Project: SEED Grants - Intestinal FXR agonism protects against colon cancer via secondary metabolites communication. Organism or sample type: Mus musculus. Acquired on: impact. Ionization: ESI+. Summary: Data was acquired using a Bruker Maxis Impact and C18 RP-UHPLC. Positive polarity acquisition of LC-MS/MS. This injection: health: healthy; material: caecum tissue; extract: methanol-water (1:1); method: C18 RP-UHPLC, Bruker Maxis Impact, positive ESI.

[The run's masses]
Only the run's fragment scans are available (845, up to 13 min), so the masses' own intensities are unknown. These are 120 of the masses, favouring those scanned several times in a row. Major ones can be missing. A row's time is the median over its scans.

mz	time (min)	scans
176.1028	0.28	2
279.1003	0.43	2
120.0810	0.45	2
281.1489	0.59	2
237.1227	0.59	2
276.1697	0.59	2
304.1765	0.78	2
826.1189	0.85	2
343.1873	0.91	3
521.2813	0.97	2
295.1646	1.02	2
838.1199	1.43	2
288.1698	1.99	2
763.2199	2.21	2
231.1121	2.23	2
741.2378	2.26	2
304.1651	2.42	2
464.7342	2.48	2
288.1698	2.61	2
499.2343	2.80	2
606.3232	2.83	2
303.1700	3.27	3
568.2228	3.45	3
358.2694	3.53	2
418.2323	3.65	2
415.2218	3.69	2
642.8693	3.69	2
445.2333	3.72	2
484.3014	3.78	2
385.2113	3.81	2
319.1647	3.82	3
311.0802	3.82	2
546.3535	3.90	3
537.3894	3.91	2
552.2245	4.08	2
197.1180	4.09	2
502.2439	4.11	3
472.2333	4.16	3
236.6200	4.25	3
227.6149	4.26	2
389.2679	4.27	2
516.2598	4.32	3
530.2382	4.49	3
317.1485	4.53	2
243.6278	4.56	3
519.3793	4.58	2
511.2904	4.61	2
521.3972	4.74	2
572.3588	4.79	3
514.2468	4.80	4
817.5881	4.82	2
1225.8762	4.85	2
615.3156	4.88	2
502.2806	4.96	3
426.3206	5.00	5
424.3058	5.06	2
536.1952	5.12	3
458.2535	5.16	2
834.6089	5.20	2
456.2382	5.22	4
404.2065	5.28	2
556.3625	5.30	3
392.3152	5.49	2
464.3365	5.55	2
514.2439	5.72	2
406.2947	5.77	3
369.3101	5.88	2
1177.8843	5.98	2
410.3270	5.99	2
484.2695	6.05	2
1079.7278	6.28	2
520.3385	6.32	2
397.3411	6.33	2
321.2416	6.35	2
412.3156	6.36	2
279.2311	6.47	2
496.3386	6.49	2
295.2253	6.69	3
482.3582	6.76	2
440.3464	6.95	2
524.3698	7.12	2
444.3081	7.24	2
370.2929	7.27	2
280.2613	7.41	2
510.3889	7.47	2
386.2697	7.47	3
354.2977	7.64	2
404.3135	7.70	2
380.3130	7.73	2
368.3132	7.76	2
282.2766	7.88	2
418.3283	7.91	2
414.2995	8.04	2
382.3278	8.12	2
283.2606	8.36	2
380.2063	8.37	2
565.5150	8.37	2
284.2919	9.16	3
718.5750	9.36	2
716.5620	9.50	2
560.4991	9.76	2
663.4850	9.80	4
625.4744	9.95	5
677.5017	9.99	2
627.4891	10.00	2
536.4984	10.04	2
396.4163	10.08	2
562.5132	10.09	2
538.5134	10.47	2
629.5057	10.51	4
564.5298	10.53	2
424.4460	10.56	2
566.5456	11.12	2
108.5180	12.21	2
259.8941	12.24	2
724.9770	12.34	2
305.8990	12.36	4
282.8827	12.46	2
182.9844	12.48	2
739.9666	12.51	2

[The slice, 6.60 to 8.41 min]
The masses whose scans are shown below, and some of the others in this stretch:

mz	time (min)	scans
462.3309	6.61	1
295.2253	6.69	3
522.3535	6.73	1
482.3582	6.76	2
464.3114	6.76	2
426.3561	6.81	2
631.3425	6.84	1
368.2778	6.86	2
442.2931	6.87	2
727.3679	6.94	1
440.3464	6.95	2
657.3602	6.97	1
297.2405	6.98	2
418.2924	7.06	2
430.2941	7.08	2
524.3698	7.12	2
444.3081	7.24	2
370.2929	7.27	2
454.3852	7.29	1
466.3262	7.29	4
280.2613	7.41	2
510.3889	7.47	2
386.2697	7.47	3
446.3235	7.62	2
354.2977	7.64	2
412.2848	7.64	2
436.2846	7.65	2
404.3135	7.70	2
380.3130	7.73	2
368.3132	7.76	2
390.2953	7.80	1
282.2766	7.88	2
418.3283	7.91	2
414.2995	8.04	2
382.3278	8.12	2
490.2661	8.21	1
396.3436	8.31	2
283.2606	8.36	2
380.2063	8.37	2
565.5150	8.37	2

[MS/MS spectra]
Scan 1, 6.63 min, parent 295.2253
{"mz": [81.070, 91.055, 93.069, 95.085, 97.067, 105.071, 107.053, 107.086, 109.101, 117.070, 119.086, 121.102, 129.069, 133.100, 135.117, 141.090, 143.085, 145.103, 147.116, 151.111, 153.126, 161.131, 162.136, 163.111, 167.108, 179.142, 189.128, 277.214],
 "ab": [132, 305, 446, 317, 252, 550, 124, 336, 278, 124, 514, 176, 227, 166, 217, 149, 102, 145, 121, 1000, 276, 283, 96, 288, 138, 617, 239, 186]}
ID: Composition C18H31O3+; not identified further. (p = 1.00).
Peak formulas, by exact mass:
  81.070 C6H9+
  91.055 C7H7+
  93.069 C7H9+
  95.085 C7H11+
  105.071 C8H9+
  107.086 C8H11+
  109.101 C8H13+
  117.070 C9H9+
  119.086 C9H11+
  121.102 C9H13+
  129.069 C10H9+
  133.100 C10H13+
  135.117 C10H15+
  141.090 C8H13O2+
  143.085 C11H11+
  147.116 C11H15+
  151.111 C10H15O+
  153.126 C10H17O+
  161.131 C12H17+
  163.111 C11H15O+
  179.142 C12H19O+
  277.214 C18H29O2+

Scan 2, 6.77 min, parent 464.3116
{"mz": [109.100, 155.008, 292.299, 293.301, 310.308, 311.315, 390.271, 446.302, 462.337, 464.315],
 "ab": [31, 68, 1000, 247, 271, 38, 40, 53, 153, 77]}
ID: Ion C23H47NO6P+, likely [M+H]+ of C23H46NO6P; structure open. (p = 0.97). Likely class: Glycerophospholipids.
Candidates for C23H46NO6P [M+H]+, with the chance of each:
  CCCCCC=CCC=CCCCCCCCCNCCOP(=O)(O)OCC(O)CO (in silico) (0.14)
  not listed (0.86)
Peak formulas, by exact mass:
  292.299 C20H38N+
  310.308 C20H40NO+
  446.302 C23H45NO5P+
  464.315 C23H47NO6P+ (precursor)

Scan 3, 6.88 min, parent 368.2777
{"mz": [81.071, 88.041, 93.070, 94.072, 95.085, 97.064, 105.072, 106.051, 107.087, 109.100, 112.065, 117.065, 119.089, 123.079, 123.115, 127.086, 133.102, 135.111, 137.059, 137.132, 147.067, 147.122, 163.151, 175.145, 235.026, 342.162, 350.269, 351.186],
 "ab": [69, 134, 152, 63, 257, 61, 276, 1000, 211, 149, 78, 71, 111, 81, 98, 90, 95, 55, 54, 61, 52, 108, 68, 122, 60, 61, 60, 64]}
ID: Composition C21H38NO4+; not identified further. (p = 0.99). Likely class: Carboxylic acids and derivatives.
Peak formulas, by exact mass:
  81.071 C6H9+
  88.041 C3H6NO2+
  93.070 C7H9+
  95.085 C7H11+
  97.064 C6H9O+
  106.051 C3H8NO3+
  109.100 C8H13+
  123.079 C8H11O+
  123.115 C9H15+
  133.102 C10H13+
  137.059 C8H9O2+
  137.132 C10H17+
  350.269 C21H36NO3+

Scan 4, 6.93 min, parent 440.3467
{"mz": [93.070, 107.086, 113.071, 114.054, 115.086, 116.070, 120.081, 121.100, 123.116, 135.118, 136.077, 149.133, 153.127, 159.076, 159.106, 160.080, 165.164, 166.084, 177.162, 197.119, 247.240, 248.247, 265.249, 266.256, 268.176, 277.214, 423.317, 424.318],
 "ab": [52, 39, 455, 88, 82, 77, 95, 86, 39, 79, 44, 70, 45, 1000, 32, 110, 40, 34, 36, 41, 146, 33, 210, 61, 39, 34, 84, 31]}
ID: C24H45N3O4, [M+H]+: FA 18:1 amide of citrulline or an isomer (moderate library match). Double-bond position and branching are not determined. Compound class: N-acyl amide.
Peak formulas, by exact mass:
  93.070 C7H9+
  107.086 C8H11+
  113.071 C5H9N2O+
  114.054 C5H8NO2+
  115.086 C5H11N2O+
  116.070 C5H10NO2+
  121.100 C9H13+
  123.116 C9H15+
  149.133 C11H17+
  153.127 C10H17O+
  159.076 C6H11N2O3+
  165.164 C12H21+
  177.162 C13H21+
  265.249 C18H33O+
  423.317 C24H43N2O4+

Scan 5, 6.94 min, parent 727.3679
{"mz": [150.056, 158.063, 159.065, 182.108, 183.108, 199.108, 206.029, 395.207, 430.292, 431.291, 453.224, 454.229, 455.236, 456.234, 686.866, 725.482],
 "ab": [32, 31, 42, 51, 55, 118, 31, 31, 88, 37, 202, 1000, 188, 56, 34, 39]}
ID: Not annotated.

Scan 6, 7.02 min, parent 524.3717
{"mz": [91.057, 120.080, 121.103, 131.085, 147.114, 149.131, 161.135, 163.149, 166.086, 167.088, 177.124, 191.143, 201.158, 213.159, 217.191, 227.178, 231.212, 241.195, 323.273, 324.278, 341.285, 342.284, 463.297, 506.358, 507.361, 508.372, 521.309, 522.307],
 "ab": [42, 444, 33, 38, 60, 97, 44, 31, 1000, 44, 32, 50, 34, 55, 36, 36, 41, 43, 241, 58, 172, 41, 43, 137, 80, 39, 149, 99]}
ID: [M+H]+ of C33H49NO4; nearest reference CC(CCC(=O)NC(Cc1ccccc1)C(=O)O)C1CCC2C3CCC4CC(O)CCC4(C)C3CCC12C, or a close isomer.
Peak formulas, by exact mass:
  120.080 C8H10N+
  131.085 C10H11+
  149.131 C11H17+
  163.149 C12H19+
  166.086 C9H12NO2+
  191.143 C13H19O+
  227.178 C17H23+
  241.195 C18H25+
  323.273 C24H35+
  341.285 C24H37O+
  506.358 C33H48NO3+

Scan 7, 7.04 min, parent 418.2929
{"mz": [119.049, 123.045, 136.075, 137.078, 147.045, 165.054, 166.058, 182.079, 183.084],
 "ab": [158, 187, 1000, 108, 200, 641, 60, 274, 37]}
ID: Ion C25H40NO4+, likely [M+H]+ of C25H39NO4; structure open. (p = 0.96). Likely class: Carboxylic acids and derivatives.
Peak formulas, by exact mass:
  119.049 C8H7O+
  123.045 C7H7O2+
  136.075 C8H10NO+
  147.045 C9H7O2+
  165.054 C9H9O3+
  182.079 C9H12NO3+

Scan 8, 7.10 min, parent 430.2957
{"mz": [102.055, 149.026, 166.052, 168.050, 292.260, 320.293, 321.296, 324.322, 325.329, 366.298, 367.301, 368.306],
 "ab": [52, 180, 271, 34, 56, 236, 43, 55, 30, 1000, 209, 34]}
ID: Ion C23H44NO4S+, likely [M+H]+ of C23H43NO4S; structure open. (p = 0.99). Likely class: Carboxylic acids and derivatives.
Peak formulas, by exact mass:
  102.055 C4H8NO2+
  149.026 C5H9O3S+
  166.052 C5H12NO3S+
  292.260 C19H34NO+
  320.293 C21H38NO+
  366.298 C22H40NO3+

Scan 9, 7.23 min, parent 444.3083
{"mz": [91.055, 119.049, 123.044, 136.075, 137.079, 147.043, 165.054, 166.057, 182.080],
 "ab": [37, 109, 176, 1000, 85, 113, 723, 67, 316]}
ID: Lipid FA 18:2 amide of tyrosine (C27H41NO4, [M+H]+), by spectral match. Belongs to N-acyl amide.
Peak formulas, by exact mass:
  91.055 C7H7+
  119.049 C8H7O+
  123.044 C7H7O2+
  136.075 C8H10NO+
  147.043 C9H7O2+
  165.054 C9H9O3+
  182.080 C9H12NO3+

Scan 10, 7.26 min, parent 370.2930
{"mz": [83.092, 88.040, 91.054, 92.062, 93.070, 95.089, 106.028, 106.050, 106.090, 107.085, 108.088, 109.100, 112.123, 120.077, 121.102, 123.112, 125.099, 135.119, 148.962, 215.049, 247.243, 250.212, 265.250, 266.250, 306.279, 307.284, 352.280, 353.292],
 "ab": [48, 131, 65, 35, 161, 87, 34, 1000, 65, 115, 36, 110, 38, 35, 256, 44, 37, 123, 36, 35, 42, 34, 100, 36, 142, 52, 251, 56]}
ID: Composition C21H40NO4+; not identified further. (p = 1.00). Likely class: Carboxylic acids and derivatives.
Peak formulas, by exact mass:
  88.040 C3H6NO2+
  91.054 C7H7+
  93.070 C7H9+
  106.050 C3H8NO3+
  107.085 C8H11+
  109.100 C8H13+
  121.102 C9H13+
  247.243 C18H31+
  265.250 C18H33O+
  306.279 C20H36NO+

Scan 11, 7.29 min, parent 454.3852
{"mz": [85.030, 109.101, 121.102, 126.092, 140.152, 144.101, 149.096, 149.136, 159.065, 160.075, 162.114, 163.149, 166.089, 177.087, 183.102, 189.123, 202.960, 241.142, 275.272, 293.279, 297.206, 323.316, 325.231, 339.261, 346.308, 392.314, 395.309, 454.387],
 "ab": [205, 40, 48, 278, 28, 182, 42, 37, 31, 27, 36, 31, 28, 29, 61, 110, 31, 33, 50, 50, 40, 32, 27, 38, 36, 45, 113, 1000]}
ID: Precursor loses C3H9N to 395.309. Fragments with one fitting formula: 163.149 C12H19+, 121.102 C9H13+, 85.030 C4H5O2+. Tentative formulas, best first: C27H52NO4+, score 0.21.

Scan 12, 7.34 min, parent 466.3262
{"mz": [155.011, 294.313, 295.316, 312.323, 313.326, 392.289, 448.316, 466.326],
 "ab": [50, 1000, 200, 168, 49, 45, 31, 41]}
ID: Ion C23H49NO6P+, likely [M+H]+ of C23H48NO6P; structure open. (p = 0.98). Likely class: Glycerophospholipids.
Candidates for C23H48NO6P [M+H]+, with the chance of each:
  CCCCCCCCC=CCCCCCCCCNCCOP(=O)(O)OCC(O)CO (in silico) (0.09)
  not listed (0.91)
Peak formulas, by exact mass:
  294.313 C20H40N+
  312.323 C20H42NO+
  392.289 C20H43NO4P+
  466.326 C23H49NO6P+ (precursor)

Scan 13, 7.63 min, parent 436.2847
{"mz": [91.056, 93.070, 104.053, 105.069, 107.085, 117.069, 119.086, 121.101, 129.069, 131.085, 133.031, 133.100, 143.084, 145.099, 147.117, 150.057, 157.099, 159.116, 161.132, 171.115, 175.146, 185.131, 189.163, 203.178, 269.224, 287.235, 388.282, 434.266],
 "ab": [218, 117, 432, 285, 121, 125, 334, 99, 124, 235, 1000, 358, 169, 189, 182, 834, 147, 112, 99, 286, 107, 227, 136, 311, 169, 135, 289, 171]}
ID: Ion C25H42NO3S+, likely [M+H]+ of C25H41NO3S; structure open. (p = 0.99). Likely class: Carboxylic acids and derivatives.
Peak formulas, by exact mass:
  91.056 C7H7+
  93.070 C7H9+
  104.053 C4H10NS+
  105.069 C8H9+
  107.085 C8H11+
  117.069 C9H9+
  119.086 C9H11+
  121.101 C9H13+
  129.069 C10H9+
  131.085 C10H11+
  133.031 C5H9O2S+
  133.100 C10H13+
  143.084 C11H11+
  145.099 C11H13+
  147.117 C11H15+
  150.057 C5H12NO2S+
  157.099 C12H13+
  159.116 C12H15+
  161.132 C12H17+
  171.115 C13H15+
  175.146 C13H19+
  185.131 C14H17+
  189.163 C14H21+
  203.178 C15H23+
  269.224 C20H29+
  287.235 C20H31O+
  388.282 C24H38NO3+

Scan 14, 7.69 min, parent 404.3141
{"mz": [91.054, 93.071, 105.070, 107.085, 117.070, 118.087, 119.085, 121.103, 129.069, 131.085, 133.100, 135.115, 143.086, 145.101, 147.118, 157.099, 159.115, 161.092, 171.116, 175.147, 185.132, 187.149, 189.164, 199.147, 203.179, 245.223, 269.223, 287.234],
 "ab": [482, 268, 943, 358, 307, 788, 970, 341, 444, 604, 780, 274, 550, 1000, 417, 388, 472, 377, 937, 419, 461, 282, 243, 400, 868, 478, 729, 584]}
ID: FA 20:4 amide of valine, C25H41NO3, [M+H]+ (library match). Class: N-acyl amide.
Peak formulas, by exact mass:
  91.054 C7H7+
  93.071 C7H9+
  105.070 C8H9+
  107.085 C8H11+
  117.070 C9H9+
  118.087 C5H12NO2+
  119.085 C9H11+
  129.069 C10H9+
  131.085 C10H11+
  133.100 C10H13+
  135.115 C10H15+
  143.086 C11H11+
  145.101 C11H13+
  147.118 C11H15+
  157.099 C12H13+
  159.115 C12H15+
  171.116 C13H15+
  175.147 C13H19+
  185.132 C14H17+
  187.149 C14H19+
  189.164 C14H21+
  199.147 C15H19+
  203.179 C15H23+
  269.223 C20H29+
  287.234 C20H31O+

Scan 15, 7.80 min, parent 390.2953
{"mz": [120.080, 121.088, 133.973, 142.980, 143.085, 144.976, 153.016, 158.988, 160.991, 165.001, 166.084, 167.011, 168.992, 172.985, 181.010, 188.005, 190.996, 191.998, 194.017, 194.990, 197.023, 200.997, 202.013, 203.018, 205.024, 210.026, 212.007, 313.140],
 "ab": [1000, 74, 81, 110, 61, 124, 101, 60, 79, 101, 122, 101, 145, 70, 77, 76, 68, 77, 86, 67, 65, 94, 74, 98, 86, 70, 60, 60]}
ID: Tentatively Phe-C15:0, CCCCCCCCCCCCCCC(=O)NC(Cc1ccccc1)C(=O)O or a related isomer (C24H39NO3, [M+H]+). This scan alone may not settle the call. (p = 0.63).
Candidates for C24H39NO3 [M+H]+, with the chance of each:
  Phe-C15:0, CCCCCCCCCCCCCCC(=O)NC(Cc1ccccc1)C(=O)O (0.23)
  methyl 3-phenyl-2-(tetradecanoylamino)propanoate, CCCCCCCCCCCCCC(=O)NC(Cc1ccccc1)C(=O)OC (0.04)
  not listed (0.73)
Peak formulas, by exact mass:
  120.080 C8H10N+
  143.085 C11H11+

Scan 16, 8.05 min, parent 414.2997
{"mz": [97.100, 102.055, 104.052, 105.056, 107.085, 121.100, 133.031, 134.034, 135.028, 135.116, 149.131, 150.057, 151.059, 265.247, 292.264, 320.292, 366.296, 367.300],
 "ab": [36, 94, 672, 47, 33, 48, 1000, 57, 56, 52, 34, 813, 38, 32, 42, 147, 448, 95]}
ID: Lipid FA 18:1 amide of methionine (C23H43NO3S, [M+H]+), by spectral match. Class: N-acyl amide.
Peak formulas, by exact mass:
  97.100 C7H13+
  102.055 C4H8NO2+
  104.052 C4H10NS+
  107.085 C8H11+
  121.100 C9H13+
  133.031 C5H9O2S+
  135.116 C10H15+
  149.131 C11H17+
  150.057 C5H12NO2S+
  292.264 C19H34NO+
  320.292 C21H38NO+
  366.296 C22H40NO3+

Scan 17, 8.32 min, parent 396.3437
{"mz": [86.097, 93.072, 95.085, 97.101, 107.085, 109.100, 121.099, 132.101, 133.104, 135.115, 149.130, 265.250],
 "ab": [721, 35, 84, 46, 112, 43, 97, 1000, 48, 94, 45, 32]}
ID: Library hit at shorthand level: FA 18:1 amide of leucine | C24H45NO3 | [M+H]+. Class: N-acyl amide.
Peak formulas, by exact mass:
  86.097 C5H12N+
  95.085 C7H11+
  97.101 C7H13+
  107.085 C8H11+
  109.100 C8H13+
  132.101 C6H14NO2+
  135.115 C10H15+
  265.250 C18H33O+

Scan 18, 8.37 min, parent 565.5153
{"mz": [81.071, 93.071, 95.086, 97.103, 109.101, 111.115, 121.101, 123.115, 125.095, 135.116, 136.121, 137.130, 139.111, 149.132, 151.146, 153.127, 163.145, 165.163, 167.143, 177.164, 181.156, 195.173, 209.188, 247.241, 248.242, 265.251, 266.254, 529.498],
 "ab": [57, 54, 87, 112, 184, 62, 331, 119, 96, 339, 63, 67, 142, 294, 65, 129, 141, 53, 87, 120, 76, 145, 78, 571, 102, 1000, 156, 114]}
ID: Composition C36H69O4+; not identified further. (p = 1.00). Likely class: Fatty Acyls.
Peak formulas, by exact mass:
  81.071 C6H9+
  95.086 C7H11+
  109.101 C8H13+
  111.115 C8H15+
  121.101 C9H13+
  123.115 C9H15+
  125.095 C8H13O+
  135.116 C10H15+
  139.111 C9H15O+
  149.132 C11H17+
  151.146 C11H19+
  153.127 C10H17O+
  165.163 C12H21+
  167.143 C11H19O+
  177.164 C13H21+
  195.173 C13H23O+
  209.188 C14H25O+
  247.241 C18H31+
  265.251 C18H33O+
  529.498 C36H65O2+

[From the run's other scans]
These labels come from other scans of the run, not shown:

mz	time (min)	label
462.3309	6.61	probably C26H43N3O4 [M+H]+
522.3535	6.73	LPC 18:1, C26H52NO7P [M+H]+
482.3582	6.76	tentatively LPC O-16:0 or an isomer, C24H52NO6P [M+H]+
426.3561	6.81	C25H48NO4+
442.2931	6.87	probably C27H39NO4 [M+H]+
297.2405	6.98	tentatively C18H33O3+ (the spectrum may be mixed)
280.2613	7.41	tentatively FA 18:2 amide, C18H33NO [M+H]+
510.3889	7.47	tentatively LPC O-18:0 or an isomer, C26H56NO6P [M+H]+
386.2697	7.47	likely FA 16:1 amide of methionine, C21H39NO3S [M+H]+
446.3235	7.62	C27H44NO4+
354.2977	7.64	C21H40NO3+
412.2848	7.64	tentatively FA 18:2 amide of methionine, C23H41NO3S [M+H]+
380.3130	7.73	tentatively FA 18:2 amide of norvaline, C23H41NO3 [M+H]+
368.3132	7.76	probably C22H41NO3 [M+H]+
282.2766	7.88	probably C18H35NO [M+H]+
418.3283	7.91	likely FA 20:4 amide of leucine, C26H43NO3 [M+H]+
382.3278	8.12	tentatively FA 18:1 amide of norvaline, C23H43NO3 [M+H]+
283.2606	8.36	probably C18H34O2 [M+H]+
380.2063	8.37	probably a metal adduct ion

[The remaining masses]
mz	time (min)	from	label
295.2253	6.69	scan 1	C18H31O3+
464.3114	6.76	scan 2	probably C23H46NO6P [M+H]+
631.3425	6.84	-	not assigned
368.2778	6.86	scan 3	C21H38NO4+
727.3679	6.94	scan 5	not assigned
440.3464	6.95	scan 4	tentatively FA 18:1 amide of citrulline or an isomer, C24H45N3O4 [M+H]+
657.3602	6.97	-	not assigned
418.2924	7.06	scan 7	probably C25H39NO4 [M+H]+
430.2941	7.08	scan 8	probably C23H43NO4S [M+H]+
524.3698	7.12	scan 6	tentatively CC(CCC(=O)NC(Cc1ccccc1)C(=O)O)C1CCC2C3CCC4CC(O)CCC4(C)C3CCC12C or an isomer, C33H49NO4 [M+H]+
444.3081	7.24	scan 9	putatively FA 18:2 amide of tyrosine, C27H41NO4 [M+H]+
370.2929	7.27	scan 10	C21H40NO4+
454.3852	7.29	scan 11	not assigned
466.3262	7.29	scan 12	probably C23H48NO6P [M+H]+
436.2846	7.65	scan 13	probably C25H41NO3S [M+H]+
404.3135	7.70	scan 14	putatively FA 20:4 amide of valine, C25H41NO3 [M+H]+
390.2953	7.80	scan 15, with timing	tentatively Phe-C15:0 or an isomer, C24H39NO3 [M+H]+, though it may just be [M+Na]+ of the molecule that gives 368.3132 (C22H41NO3)
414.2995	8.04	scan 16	putatively FA 18:1 amide of methionine, C23H43NO3S [M+H]+
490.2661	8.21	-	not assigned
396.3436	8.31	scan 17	putatively FA 18:1 amide of leucine, C24H45NO3 [M+H]+
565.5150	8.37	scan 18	C36H69O4+